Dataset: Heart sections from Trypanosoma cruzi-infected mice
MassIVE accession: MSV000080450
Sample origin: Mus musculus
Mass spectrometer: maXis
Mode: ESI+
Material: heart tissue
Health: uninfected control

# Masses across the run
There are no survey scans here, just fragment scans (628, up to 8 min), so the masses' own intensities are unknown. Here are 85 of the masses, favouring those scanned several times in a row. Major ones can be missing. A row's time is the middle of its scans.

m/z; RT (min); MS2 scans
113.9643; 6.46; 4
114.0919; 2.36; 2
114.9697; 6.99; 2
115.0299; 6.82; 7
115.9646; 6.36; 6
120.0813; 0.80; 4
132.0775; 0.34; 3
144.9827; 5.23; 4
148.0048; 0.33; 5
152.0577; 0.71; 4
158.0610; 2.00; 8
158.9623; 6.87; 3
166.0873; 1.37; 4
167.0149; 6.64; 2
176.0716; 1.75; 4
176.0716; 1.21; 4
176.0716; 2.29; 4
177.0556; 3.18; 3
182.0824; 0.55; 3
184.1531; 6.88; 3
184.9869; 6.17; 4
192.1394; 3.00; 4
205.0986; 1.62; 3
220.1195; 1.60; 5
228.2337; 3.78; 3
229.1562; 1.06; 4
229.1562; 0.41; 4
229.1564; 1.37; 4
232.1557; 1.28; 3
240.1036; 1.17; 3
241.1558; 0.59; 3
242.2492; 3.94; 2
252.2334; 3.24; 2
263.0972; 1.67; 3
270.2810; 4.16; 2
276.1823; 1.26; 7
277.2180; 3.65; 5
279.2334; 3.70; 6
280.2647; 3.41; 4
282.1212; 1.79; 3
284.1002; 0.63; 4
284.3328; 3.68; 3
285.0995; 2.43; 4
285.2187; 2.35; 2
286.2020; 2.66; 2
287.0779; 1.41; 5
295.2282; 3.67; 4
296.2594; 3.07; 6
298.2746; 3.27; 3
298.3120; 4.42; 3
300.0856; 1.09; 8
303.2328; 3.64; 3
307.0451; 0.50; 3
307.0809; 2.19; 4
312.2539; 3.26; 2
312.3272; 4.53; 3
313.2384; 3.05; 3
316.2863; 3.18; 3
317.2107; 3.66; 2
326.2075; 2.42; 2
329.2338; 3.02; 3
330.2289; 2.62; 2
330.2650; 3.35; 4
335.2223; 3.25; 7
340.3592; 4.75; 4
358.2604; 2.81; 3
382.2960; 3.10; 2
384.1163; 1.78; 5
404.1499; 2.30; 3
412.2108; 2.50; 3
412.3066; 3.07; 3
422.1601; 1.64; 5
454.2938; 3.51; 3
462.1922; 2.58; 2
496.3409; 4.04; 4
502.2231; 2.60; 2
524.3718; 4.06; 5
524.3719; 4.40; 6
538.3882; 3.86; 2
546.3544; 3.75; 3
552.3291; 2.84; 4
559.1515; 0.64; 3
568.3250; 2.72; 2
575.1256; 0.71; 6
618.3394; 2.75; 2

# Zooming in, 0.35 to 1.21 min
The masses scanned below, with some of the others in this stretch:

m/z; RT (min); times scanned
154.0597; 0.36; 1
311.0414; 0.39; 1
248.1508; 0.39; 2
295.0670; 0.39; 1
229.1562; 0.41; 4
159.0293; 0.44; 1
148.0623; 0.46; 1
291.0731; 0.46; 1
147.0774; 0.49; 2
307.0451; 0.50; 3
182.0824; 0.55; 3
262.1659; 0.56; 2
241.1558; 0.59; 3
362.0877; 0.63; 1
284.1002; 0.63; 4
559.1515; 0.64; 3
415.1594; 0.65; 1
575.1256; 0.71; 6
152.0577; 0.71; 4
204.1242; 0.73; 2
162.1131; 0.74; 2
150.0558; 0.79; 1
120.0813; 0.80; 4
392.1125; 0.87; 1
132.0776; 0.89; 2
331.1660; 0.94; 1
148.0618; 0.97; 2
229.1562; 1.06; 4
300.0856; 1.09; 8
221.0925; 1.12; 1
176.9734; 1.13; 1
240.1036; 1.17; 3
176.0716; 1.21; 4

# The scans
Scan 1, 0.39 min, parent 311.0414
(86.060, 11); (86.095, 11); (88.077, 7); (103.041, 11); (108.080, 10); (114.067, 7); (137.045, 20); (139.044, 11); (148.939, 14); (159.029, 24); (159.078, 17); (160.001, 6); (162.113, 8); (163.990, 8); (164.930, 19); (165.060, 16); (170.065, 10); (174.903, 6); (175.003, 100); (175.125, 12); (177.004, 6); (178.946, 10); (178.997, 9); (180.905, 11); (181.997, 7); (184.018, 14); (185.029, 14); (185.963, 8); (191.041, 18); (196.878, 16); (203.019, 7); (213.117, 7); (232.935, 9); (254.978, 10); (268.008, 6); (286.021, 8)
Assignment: Small ions: 88.077 C4H10NO+, 86.095 C5H12N+, 86.060 C4H8NO+. Formula: undetermined. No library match.

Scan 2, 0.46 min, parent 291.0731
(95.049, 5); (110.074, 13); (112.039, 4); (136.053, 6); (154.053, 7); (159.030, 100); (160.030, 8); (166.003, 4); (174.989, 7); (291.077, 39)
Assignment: [M+Na]+ of C10H12N4O5; best candidate, uncertain: Inosine, O=c1nc[nH]c2c1ncn2C1OC(CO)C(O)C1O. This scan alone may not settle the call. Estimated probability 0.65.
Assigned peaks:
- m/z 95.049 C6H7O+
Chance of each structure for C10H12N4O5 [M+Na]+:
- Inosine, O=c1nc[nH]c2c1ncn2C1OC(CO)C(O)C1O, p=0.65
- Allopurinol riboside, OCC1OC(n2ncc3c(O)ncnc32)C(O)C1O, p=0.03
- not listed, p=0.32

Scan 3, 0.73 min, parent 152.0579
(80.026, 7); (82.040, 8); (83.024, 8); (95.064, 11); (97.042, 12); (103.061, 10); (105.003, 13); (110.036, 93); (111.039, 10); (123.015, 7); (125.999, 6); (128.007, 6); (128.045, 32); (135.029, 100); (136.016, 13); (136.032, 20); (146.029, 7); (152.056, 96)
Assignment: Ion formula C5H6N5O+; adduct and structure open. This scan alone may not settle the call.

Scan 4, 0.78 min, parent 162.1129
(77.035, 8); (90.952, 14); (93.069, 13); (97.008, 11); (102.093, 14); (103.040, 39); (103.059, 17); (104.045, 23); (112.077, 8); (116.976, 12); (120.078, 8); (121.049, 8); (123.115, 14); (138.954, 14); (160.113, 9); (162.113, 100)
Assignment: Ion formula C7H16NO3+; adduct and structure open. This scan alone may not settle the call.

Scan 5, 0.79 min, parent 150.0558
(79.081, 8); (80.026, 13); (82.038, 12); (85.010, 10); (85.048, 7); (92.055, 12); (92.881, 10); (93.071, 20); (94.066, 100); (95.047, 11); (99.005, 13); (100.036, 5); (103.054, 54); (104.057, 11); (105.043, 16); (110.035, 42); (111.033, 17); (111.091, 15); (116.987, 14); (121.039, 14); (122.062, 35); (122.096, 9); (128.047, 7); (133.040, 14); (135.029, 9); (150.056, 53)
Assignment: Ion C8H8NO2+, likely [M+H]+ of C8H7NO2; structure open.

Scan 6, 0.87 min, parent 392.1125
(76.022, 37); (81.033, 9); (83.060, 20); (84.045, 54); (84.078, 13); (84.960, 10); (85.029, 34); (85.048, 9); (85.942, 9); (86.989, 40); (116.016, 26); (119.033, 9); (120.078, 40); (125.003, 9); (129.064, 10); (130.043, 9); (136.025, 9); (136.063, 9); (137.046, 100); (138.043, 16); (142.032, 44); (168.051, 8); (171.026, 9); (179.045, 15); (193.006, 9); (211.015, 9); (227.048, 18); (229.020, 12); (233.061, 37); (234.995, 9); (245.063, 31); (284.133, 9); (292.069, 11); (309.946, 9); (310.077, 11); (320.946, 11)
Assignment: Small ions: 85.029 C4H5O2+, 84.045 C4H6NO+. Often a marker: 84.045 (glutamate or glutamine fragment); isomers are possible. Candidate ion formulas, none certain: C18H22N3O3S2+ 0.14. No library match.

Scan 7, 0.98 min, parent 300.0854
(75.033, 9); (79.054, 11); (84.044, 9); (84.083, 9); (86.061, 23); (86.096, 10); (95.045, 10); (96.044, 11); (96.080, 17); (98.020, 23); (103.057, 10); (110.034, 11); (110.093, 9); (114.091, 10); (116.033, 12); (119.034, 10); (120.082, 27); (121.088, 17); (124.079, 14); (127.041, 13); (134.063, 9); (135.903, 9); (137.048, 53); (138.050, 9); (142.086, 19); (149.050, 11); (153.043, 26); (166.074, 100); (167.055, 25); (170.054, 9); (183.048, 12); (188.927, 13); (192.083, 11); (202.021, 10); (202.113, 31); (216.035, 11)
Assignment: Ion C9H19NO8P+, likely [M+H]+ of C9H18NO8P; structure open. Estimated probability 0.88.
Assigned peaks:
- m/z 79.054 C6H7+
- m/z 84.044 C4H6NO+
- m/z 86.061 C4H8NO+
- m/z 86.096 C5H12N+
- m/z 96.044 C5H6NO+
- m/z 96.080 C6H10N+
- m/z 114.091 C6H12NO+
- m/z 116.033 C4H6NO3+
- m/z 119.034 C4H7O4+
- m/z 120.082 C8H10N+
- m/z 121.088 C5H13O3+
- m/z 127.041 C6H7O3+
- m/z 142.086 C7H12NO2+
Chance of each structure for C9H18NO8P [M+H]+:
- Phosphopantothenic acid, CC(C)(COP(=O)(O)O)C(O)C(=O)NCCC(=O)O, p=0.46
- not listed, p=0.54

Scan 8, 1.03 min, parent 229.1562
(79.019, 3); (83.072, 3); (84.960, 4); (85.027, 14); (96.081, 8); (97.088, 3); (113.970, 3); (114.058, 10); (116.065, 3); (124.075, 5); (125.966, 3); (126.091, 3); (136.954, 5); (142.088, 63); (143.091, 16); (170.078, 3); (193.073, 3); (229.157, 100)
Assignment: [M]+ of C11H21N2O3; best candidate, uncertain: Tmap, CC(C(=O)N1CCCC1C(=O)[O-])[N+](C)(C)C. Estimated probability 0.64.
Assigned peaks:
- m/z 79.019 C5H3O+
- m/z 85.027 C4H5O2+
- m/z 96.081 C6H10N+
- m/z 124.075 C7H10NO+
- m/z 126.091 C7H12NO+
- m/z 142.088 C7H12NO2+ loss of C4H9NO
- m/z 229.157 C11H21N2O3+ (precursor)
Chance of each structure:
- Tmap, CC(C(=O)N1CCCC1C(=O)[O-])[N+](C)(C)C as [M]+, p=0.64
- C[N+](C)(C)CCC(=O)N1CCCC1C(=O)O as [M]+ (in silico), p=0.03
- not listed, p=0.33

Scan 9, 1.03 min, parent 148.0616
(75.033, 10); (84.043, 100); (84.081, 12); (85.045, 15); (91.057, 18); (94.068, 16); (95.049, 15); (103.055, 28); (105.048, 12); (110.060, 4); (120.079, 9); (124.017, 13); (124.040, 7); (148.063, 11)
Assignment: Ion formula C5H10NO4+; adduct and structure open. This scan alone may not settle the call.

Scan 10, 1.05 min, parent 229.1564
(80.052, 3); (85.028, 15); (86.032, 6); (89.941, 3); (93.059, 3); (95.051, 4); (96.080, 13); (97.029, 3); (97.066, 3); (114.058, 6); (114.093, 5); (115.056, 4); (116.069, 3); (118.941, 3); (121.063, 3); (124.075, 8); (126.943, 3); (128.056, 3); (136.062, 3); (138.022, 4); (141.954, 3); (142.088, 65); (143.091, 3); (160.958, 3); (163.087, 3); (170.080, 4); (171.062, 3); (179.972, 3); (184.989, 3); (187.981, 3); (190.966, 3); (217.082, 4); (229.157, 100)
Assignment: [M]+ of C11H21N2O3; best candidate, uncertain: Tmap, CC(C(=O)N1CCCC1C(=O)[O-])[N+](C)(C)C. This scan alone may not settle the call. Estimated probability 0.63.
Assigned peaks:
- m/z 85.028 C4H5O2+
- m/z 95.051 C6H7O+
- m/z 96.080 C6H10N+
- m/z 97.029 C5H5O2+
- m/z 97.066 C6H9O+
- m/z 114.093 C6H12NO+
- m/z 115.056 C9H7+
- m/z 116.069 C5H10NO2+
- m/z 124.075 C7H10NO+
- m/z 142.088 C7H12NO2+ loss of C4H9NO
- m/z 163.087 C9H11N2O+
- m/z 170.080 C8H12NO3+ loss of C3H9N
- m/z 229.157 C11H21N2O3+ (precursor)
Chance of each structure for C11H20N2O3 [M]+:
- Tmap, CC(C(=O)N1CCCC1C(=O)[O-])[N+](C)(C)C, p=0.63
- not listed, p=0.37

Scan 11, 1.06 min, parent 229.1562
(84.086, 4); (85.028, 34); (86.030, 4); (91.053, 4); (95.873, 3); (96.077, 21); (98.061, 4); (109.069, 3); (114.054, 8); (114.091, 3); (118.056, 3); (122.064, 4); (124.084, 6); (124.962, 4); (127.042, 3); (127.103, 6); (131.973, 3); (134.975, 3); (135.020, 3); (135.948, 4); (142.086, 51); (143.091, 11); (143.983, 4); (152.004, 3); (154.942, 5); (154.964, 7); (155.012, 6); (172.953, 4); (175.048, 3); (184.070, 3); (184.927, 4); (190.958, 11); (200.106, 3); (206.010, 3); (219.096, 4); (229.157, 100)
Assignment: [M]+ of C11H21N2O3; best candidate, uncertain: Tmap, CC(C(=O)N1CCCC1C(=O)[O-])[N+](C)(C)C. This scan alone may not settle the call. Estimated probability 0.63.
Assigned peaks:
- m/z 85.028 C4H5O2+
- m/z 91.053 C7H7+
- m/z 98.061 C5H8NO+
- m/z 114.054 C5H8NO2+
- m/z 114.091 C6H12NO+
- m/z 142.086 C7H12NO2+ loss of C4H9NO
- m/z 229.157 C11H21N2O3+ (precursor)
Chance of each structure for C11H20N2O3 [M]+:
- Tmap, CC(C(=O)N1CCCC1C(=O)[O-])[N+](C)(C)C, p=0.63
- not listed, p=0.37

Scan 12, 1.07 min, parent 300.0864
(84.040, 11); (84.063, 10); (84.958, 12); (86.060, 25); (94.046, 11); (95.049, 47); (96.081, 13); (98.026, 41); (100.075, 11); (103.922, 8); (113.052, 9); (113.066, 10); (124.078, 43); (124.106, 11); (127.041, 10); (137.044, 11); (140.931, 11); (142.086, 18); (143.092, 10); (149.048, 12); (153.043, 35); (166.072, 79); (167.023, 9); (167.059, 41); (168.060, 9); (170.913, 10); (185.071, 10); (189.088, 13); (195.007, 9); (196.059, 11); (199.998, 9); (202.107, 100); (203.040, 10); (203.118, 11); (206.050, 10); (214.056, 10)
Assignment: Ion C9H19NO8P+, likely [M+H]+ of C9H18NO8P; structure open. Estimated probability 0.88.
Assigned peaks:
- m/z 86.060 C4H8NO+
- m/z 95.049 C6H7O+
- m/z 96.081 C6H10N+
- m/z 98.026 C4H4NO2+
- m/z 100.075 C5H10NO+
- m/z 137.044 C4H9O5+
- m/z 142.086 C7H12NO2+
- m/z 166.072 C5H12NO5+
- m/z 195.007 C5H8O6P+
- m/z 196.059 C9H10NO4+
- m/z 199.998 C3H7NO7P+
- m/z 202.107 C9H16NO4+ loss of H3PO4
Chance of each structure for C9H18NO8P [M+H]+:
- Phosphopantothenic acid, CC(C)(COP(=O)(O)O)C(O)C(=O)NCCC(=O)O, p=0.46
- CC(C)(CO)C(O)C(=O)NCCC(=O)OP(=O)(O)O, p=0.03
- not listed, p=0.51

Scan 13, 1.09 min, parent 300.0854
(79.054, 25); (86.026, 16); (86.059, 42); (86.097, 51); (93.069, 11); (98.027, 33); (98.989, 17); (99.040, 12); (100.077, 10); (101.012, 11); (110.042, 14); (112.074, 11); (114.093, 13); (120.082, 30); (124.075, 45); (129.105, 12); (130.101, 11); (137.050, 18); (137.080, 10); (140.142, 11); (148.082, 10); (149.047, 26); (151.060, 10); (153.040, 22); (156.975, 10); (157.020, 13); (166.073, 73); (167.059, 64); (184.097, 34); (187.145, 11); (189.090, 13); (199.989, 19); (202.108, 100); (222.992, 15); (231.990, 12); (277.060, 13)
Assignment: Tentative composition C9H19NO8P+. Estimated probability 0.68.
Assigned peaks:
- m/z 79.054 C6H7+
- m/z 86.097 C5H12N+
- m/z 93.069 C7H9+
- m/z 100.077 C5H10NO+
- m/z 114.093 C6H12NO+
- m/z 120.082 C8H10N+
- m/z 124.075 C7H10NO+
- m/z 137.080 C5H13O4+
- m/z 151.060 C5H11O5+
- m/z 166.073 C5H12NO5+
- m/z 202.108 C9H16NO4+ loss of H3PO4
Chance of each structure for C9H18NO8P [M+H]+:
- Phosphopantothenic acid, CC(C)(COP(=O)(O)O)C(O)C(=O)NCCC(=O)O, p=0.46
- not listed, p=0.54

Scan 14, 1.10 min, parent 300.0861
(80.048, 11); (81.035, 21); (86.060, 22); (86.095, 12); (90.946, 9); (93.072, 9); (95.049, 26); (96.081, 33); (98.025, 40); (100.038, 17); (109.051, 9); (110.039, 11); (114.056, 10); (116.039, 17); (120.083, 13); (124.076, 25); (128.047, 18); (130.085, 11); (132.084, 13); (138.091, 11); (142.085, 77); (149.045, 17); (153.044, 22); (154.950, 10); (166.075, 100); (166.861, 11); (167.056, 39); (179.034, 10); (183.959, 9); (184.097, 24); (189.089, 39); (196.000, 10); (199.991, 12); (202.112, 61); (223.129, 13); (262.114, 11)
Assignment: Ion C9H19NO8P+, likely [M+H]+ of C9H18NO8P; structure open. Estimated probability 0.88.
Assigned peaks:
- m/z 80.048 C5H6N+
- m/z 81.035 C5H5O+
- m/z 86.060 C4H8NO+
- m/z 86.095 C5H12N+
- m/z 93.072 C7H9+
- m/z 95.049 C6H7O+
- m/z 96.081 C6H10N+
- m/z 98.025 C4H4NO2+
- m/z 109.051 C3H9O4+
- m/z 114.056 C5H8NO2+
- m/z 120.083 C8H10N+
- m/z 124.076 C7H10NO+
- m/z 128.047 C2H11NO3P+
- m/z 130.085 C6H12NO2+
- m/z 138.091 C8H12NO+
- m/z 142.085 C7H12NO2+
- m/z 149.045 C5H9O5+
- m/z 196.000 C4H7NO6P+
Chance of each structure for C9H18NO8P [M+H]+:
- Phosphopantothenic acid, CC(C)(COP(=O)(O)O)C(O)C(=O)NCCC(=O)O, p=0.46
- CC(C)(CO)C(O)C(=O)NCCC(=O)OP(=O)(O)O, p=0.06
- not listed, p=0.48

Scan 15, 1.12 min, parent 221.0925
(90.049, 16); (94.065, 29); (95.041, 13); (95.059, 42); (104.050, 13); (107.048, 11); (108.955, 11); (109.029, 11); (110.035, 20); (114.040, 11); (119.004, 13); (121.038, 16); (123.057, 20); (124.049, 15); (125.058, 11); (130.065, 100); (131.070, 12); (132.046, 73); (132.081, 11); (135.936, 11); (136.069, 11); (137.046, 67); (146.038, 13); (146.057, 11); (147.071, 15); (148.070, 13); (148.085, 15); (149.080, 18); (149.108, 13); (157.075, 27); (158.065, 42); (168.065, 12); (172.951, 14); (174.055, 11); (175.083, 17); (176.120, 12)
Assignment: Tentative composition C11H13N2O3+. Estimated probability 0.80.
Assigned peaks:
- m/z 94.065 C6H8N+
- m/z 95.059 C5H7N2+
- m/z 104.050 C7H6N+
- m/z 107.048 C7H7O+
- m/z 109.029 C6H5O2+
- m/z 123.057 C6H7N2O+ loss of C5H6O2
- m/z 130.065 C9H8N+ loss of C2H5NO3
- m/z 132.046 C8H6NO+ loss of C3H7NO2
- m/z 132.081 C9H10N+ loss of C2H3NO3
- m/z 149.108 C9H13N2+ loss of C2O3
- m/z 168.065 C8H10NO3+ loss of C3H3N
- m/z 174.055 C10H8NO2+ loss of CH5NO

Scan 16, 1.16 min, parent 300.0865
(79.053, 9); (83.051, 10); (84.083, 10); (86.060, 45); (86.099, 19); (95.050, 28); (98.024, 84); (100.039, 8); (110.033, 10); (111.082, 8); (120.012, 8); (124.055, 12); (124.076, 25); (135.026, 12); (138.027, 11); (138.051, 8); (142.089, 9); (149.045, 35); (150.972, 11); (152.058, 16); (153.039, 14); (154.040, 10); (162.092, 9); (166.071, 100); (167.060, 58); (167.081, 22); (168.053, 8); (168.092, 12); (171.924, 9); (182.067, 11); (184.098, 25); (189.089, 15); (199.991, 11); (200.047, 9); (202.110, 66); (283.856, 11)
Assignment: Ion C9H19NO8P+, likely [M+H]+ of C9H18NO8P; structure open. This scan alone may not settle the call. Estimated probability 0.82.
Assigned peaks:
- m/z 79.053 C6H7+
- m/z 83.051 C5H7O+
- m/z 86.060 C4H8NO+
- m/z 95.050 C6H7O+
- m/z 98.024 C4H4NO2+
- m/z 100.039 C4H6NO2+
- m/z 111.082 C7H11O+
- m/z 124.076 C7H10NO+
- m/z 149.045 C5H9O5+
- m/z 166.071 C5H12NO5+
- m/z 200.047 C8H11NO3P+
Chance of each structure for C9H18NO8P [M+H]+:
- Phosphopantothenic acid, CC(C)(COP(=O)(O)O)C(O)C(=O)NCCC(=O)O, p=0.37
- CC(=O)NC1C(O)CC(COP(=O)(O)O)C(O)C1O, p=0.04
- CC(C)(CO)C(OP(=O)(O)O)C(=O)NCCC(=O)O, p=0.03
- CC(NC(=O)C(O)C(C)(C)COP(=O)(O)O)C(=O)O, p=0.03
- not listed, p=0.53

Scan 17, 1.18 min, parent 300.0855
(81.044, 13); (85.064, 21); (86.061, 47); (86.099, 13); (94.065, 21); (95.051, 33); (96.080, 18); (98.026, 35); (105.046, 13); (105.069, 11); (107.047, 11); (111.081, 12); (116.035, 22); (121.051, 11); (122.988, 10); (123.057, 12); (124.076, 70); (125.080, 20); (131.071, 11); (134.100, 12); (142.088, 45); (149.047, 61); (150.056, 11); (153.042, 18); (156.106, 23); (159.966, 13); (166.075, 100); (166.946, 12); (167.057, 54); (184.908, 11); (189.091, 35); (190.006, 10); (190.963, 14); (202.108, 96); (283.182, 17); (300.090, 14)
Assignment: Ion C9H19NO8P+, likely [M+H]+ of C9H18NO8P; structure open. Estimated probability 0.88.
Assigned peaks:
- m/z 85.064 C5H9O+
- m/z 86.061 C4H8NO+
- m/z 94.065 C6H8N+
- m/z 95.051 C6H7O+
- m/z 96.080 C6H10N+
- m/z 105.069 C8H9+
- m/z 111.081 C7H11O+
- m/z 116.035 C4H6NO3+
- m/z 121.051 C4H9O4+
- m/z 124.076 C7H10NO+
- m/z 131.071 C6H11O3+
- m/z 142.088 C7H12NO2+
- m/z 150.056 C8H8NO2+
- m/z 202.108 C9H16NO4+ loss of H3PO4
Chance of each structure for C9H18NO8P [M+H]+:
- Phosphopantothenic acid, CC(C)(COP(=O)(O)O)C(O)C(=O)NCCC(=O)O, p=0.46
- CC(=O)NC1C(O)CC(COP(=O)(O)O)C(O)C1O, p=0.05
- CC(C)(CO)C(OP(=O)(O)O)C(=O)NCCC(=O)O, p=0.04
- CC(NC(=O)C(O)C(C)(C)COP(=O)(O)O)C(=O)O, p=0.04
- not listed, p=0.41

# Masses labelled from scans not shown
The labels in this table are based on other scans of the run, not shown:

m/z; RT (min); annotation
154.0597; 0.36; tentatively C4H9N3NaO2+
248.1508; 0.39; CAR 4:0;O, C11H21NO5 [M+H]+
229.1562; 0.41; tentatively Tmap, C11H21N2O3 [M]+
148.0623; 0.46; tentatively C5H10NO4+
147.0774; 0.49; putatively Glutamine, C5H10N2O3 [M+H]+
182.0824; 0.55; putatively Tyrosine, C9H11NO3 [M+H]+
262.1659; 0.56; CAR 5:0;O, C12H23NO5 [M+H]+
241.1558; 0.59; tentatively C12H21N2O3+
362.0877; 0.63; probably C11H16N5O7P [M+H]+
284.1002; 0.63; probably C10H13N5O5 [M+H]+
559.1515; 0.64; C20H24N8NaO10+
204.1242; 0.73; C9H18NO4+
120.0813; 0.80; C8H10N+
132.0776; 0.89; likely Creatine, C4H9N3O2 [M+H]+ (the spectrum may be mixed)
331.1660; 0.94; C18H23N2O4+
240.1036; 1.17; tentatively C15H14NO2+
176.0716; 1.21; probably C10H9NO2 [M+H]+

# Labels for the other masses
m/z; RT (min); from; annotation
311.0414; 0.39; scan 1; unlabelled
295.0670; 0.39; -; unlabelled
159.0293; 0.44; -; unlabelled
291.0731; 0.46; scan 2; tentatively Inosine, C10H12N4O5 [M+Na]+
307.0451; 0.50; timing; probably [M+K]+ of the molecule that gives 291.0731 (tentatively Inosine)
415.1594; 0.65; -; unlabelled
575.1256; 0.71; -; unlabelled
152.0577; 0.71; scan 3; probably C5H6N5O+
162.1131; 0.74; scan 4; probably C7H16NO3+
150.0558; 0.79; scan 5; probably C8H7NO2 [M+H]+
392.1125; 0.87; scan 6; unlabelled
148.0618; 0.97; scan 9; probably C5H10NO4+
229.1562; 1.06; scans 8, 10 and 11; tentatively Tmap, C11H21N2O3 [M]+
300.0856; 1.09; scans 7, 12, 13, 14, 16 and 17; probably C9H18NO8P [M+H]+
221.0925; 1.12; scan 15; tentatively C11H13N2O3+
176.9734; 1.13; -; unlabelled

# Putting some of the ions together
- At 0.46 min, 2 masses probably come from one molecule, tentatively Inosine (C10H12N4O5): 291.0731 [M+Na]+ and 307.0451 [M+K]+.